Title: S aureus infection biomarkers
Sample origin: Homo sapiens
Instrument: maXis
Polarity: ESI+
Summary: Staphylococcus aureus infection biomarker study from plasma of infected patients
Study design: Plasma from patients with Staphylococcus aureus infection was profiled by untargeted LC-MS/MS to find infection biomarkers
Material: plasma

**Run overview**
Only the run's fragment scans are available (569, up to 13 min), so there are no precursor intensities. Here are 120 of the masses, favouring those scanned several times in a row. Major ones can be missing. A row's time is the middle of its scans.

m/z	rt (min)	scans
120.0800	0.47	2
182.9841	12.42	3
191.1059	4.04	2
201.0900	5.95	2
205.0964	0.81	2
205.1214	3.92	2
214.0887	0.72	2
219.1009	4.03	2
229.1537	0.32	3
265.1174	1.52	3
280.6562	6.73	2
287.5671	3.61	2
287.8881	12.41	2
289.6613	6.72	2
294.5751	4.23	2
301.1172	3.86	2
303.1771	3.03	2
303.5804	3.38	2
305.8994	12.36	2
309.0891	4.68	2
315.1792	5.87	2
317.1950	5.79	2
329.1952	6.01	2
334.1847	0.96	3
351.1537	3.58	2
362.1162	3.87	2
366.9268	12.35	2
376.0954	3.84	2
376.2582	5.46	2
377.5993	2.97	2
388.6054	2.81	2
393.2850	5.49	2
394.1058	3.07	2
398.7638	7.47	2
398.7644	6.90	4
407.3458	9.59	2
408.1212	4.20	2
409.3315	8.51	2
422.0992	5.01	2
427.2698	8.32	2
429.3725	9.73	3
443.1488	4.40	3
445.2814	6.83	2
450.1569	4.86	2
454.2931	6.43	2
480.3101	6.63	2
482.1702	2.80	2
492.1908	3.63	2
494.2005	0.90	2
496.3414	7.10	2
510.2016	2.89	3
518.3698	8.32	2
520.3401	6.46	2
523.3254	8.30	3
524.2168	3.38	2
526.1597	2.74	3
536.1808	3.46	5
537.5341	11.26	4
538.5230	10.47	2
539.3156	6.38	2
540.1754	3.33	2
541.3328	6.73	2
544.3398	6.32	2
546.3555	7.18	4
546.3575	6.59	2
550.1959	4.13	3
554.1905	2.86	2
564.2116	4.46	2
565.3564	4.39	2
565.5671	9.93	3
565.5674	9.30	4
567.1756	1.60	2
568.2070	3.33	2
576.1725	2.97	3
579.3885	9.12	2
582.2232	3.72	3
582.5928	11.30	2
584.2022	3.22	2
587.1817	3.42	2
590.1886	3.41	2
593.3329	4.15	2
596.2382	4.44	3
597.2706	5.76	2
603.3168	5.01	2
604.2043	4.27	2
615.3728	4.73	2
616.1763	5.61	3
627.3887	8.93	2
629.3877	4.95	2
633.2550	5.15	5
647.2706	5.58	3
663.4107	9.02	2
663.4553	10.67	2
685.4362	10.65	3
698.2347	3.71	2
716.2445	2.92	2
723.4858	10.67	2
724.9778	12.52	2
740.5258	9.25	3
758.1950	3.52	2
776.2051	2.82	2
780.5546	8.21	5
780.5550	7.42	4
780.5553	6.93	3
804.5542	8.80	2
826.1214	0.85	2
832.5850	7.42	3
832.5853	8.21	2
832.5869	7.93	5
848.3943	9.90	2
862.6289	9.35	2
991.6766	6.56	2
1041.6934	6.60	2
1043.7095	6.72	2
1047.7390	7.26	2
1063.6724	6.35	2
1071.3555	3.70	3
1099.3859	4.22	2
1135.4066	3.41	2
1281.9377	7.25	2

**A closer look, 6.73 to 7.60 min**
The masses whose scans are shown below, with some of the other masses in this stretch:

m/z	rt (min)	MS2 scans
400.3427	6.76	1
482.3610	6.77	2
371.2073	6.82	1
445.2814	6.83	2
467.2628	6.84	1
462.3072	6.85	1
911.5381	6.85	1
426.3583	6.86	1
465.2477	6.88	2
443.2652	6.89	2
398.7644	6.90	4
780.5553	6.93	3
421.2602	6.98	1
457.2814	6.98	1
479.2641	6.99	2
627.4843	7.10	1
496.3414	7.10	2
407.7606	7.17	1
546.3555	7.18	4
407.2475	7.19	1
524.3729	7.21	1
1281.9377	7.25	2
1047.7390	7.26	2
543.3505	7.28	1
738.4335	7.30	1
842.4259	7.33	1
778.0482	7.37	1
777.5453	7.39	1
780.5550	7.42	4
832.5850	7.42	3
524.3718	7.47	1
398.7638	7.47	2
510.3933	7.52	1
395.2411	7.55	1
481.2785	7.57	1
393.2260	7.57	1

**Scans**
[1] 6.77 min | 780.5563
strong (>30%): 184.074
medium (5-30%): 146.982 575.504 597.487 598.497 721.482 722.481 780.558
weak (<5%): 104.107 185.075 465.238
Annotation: Ion formula probably C42H80NNaO8P+. Likely class: Glycerophospholipids.
Assigned peaks: m/z 146.982 C2H5NaO4P+; m/z 721.482 C39H71NaO8P+ loss of C3H9N; m/z 780.558 C42H80NNaO8P+ (precursor)

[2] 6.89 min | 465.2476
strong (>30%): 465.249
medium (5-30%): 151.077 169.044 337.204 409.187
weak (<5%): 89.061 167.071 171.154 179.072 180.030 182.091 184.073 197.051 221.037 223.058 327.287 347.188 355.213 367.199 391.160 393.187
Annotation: Neutral losses: C4H8 to 409.187. Fragments with one fitting formula: 89.061 C4H9O2+.

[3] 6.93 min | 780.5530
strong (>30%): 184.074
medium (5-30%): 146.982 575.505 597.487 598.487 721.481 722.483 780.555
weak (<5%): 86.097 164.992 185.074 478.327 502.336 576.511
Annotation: Ion formula probably C42H80NNaO8P+. Likely class: Glycerophospholipids.
Assigned peaks: m/z 146.982 C2H5NaO4P+; m/z 721.481 C39H71NaO8P+ loss of C3H9N; m/z 780.555 C42H80NNaO8P+ (precursor)

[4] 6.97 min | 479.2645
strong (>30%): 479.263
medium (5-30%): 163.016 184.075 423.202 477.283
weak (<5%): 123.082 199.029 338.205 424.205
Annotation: Ion formula probably C24H40NaO8+. This ion alone may not settle the call.

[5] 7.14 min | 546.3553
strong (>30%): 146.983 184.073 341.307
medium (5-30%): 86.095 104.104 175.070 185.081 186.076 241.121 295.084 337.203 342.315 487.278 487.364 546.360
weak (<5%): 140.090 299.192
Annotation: The ion is C26H54NNaO7P+. Likely class: Glycerophospholipids. A better scan would help confirm this.
Assigned peaks: m/z 86.095 C5H12N+; m/z 185.081 C9H13O4+; m/z 487.278 C23H45NaO7P+ loss of C3H9N

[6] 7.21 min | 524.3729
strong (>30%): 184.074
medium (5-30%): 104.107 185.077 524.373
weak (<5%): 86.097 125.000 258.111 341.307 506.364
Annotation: lysophosphatidylcholine; LPC 18:0; C26H54NO7P; [M+H]+. The spectrum gives chain length, not branching or attachment site.
Assigned peaks: m/z 104.107 C5H14NO+; m/z 125.000 C2H6O4P+; m/z 524.373 C26H55NO7P+ (precursor)

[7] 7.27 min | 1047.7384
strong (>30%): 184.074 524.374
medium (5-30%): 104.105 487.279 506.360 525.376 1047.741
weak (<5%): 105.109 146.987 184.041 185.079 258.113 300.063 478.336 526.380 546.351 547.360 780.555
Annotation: Comes out with scan 6, and together they fit one molecule, C26H54NO7P, as [M+H]+ there and [2M+H]+ here. That would make the ion C52H109N2O14P2+.

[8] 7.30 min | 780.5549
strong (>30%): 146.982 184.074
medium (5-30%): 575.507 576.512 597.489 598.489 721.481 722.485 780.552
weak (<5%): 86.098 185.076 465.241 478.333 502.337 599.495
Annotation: Ion formula probably C42H80NNaO8P+. Likely class: Glycerophospholipids.
Assigned peaks: m/z 86.098 C5H12N+; m/z 575.507 C37H67O4+; m/z 721.481 C39H71NaO8P+ loss of C3H9N; m/z 780.552 C42H80NNaO8P+ (precursor)

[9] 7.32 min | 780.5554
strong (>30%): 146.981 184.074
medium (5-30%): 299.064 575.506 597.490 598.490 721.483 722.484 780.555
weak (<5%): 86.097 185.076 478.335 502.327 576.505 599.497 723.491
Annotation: Ion formula probably C42H80NNaO8P+. Likely class: Glycerophospholipids.
Assigned peaks: m/z 146.981 C2H5NaO4P+; m/z 575.506 C37H67O4+; m/z 721.483 C39H71NaO8P+ loss of C3H9N; m/z 780.555 C42H80NNaO8P+ (precursor)

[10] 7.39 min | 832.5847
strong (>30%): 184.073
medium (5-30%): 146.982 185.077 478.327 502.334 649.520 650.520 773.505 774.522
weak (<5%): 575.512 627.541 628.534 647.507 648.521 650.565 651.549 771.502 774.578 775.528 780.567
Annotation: Ion formula probably C46H84NNaO8P+. Likely class: Glycerophospholipids.
Assigned peaks: m/z 146.982 C2H5NaO4P+; m/z 773.505 C43H75NaO8P+ loss of C3H9N

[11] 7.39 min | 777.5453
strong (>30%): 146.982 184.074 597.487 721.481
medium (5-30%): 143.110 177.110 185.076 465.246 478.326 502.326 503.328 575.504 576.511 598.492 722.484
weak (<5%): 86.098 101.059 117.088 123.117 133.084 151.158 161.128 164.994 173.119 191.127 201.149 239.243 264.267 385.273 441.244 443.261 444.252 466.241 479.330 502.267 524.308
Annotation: Neutral losses: C4H8 to 721.481, C6H12O6 to 597.487.

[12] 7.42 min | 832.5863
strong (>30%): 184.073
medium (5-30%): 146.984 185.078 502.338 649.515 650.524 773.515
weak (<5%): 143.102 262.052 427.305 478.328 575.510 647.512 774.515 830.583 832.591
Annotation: Ion formula probably C46H84NNaO8P+. Likely class: Glycerophospholipids.
Assigned peaks: m/z 146.984 C4H4O4P+; m/z 773.515 C43H75NaO8P+ loss of C3H9N

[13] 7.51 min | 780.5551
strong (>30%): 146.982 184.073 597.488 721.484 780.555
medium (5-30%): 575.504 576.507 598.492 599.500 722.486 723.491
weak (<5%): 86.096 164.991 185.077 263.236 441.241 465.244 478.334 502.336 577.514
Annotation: A weak lead: PC 36:5, C44H78NO8P, [M+H]+.
Assigned peaks: m/z 86.096 C5H12N+; m/z 575.504 C37H67O4+; m/z 721.484 C41H70O8P+ loss of C3H9N; m/z 780.555 C44H79NO8P+ (precursor)

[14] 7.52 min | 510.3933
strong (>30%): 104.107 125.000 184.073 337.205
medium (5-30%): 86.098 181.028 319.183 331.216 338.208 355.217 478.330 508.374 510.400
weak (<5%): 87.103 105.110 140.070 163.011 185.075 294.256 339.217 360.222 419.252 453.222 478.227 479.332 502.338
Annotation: C26H57NO6P+; most likely C26H56NO6P as [M+H]+. No structure assigned. Likely class: Glycerophospholipids.
Assigned peaks: m/z 86.098 C5H12N+; m/z 104.107 C5H14NO+; m/z 125.000 C2H6O4P+

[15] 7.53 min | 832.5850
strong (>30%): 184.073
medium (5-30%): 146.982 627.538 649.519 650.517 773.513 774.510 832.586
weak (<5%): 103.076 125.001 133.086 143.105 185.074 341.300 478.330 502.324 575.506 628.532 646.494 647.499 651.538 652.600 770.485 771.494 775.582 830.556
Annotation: Ion formula probably C46H84NNaO8P+. Likely class: Glycerophospholipids.
Assigned peaks: m/z 773.513 C43H75NaO8P+ loss of C3H9N; m/z 774.510 C42H74NNaO8P+ loss of C4H10; m/z 832.586 C46H84NNaO8P+ (precursor)

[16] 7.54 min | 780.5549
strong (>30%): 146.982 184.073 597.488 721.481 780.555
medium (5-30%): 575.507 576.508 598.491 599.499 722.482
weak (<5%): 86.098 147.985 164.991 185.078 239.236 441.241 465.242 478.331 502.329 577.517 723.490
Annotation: A weak lead: PC 36:5, C44H78NO8P, [M+H]+.
Assigned peaks: m/z 146.982 C4H4O4P+; m/z 575.507 C37H67O4+; m/z 721.481 C41H70O8P+ loss of C3H9N; m/z 723.490 C41H72O8P+ loss of C3H7N; m/z 780.555 C44H79NO8P+ (precursor)

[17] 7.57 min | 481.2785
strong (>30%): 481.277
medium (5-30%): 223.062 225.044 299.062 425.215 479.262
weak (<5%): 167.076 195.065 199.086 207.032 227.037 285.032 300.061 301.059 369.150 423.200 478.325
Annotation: Reads as siloxane background ion.

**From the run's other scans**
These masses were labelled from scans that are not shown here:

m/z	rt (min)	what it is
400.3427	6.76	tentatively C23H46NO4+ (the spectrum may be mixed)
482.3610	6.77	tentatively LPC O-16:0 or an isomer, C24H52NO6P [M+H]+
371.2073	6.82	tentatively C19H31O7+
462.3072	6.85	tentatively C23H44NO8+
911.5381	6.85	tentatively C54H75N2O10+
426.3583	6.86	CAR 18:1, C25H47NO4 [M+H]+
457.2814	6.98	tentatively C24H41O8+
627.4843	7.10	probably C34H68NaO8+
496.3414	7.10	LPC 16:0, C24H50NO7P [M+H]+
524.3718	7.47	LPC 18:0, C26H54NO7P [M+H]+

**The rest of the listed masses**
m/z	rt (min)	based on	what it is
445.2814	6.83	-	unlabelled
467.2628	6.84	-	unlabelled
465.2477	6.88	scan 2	unlabelled
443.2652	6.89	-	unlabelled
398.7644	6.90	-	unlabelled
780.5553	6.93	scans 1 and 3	tentatively C42H80NNaO8P+
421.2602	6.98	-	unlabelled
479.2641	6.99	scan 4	tentatively C24H40NaO8+
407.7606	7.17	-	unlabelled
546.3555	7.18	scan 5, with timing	probably [M+Na]+ of the molecule that gives 524.3729 (LPC 18:0)
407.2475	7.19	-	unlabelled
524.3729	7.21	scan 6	LPC 18:0, C26H54NO7P [M+H]+
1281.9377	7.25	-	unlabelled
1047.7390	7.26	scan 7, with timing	probably [2M+H]+ of the molecule that gives 524.3729 (LPC 18:0)
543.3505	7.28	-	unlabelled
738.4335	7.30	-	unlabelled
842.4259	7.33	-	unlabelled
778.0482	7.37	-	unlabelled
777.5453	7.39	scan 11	unlabelled
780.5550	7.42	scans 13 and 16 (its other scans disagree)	tentatively PC 36:5, C44H78NO8P [M+H]+
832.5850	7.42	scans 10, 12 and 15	tentatively C46H84NNaO8P+
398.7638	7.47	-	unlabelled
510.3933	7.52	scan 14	probably C26H56NO6P [M+H]+
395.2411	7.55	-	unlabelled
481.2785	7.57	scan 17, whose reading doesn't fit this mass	unlabelled
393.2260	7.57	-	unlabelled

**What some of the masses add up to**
- At 7.21 min, 3 masses probably come from one molecule, LPC 18:0 (C26H54NO7P): 524.3729 [M+H]+, 546.3555 [M+Na]+ and 1047.7390 [2M+H]+.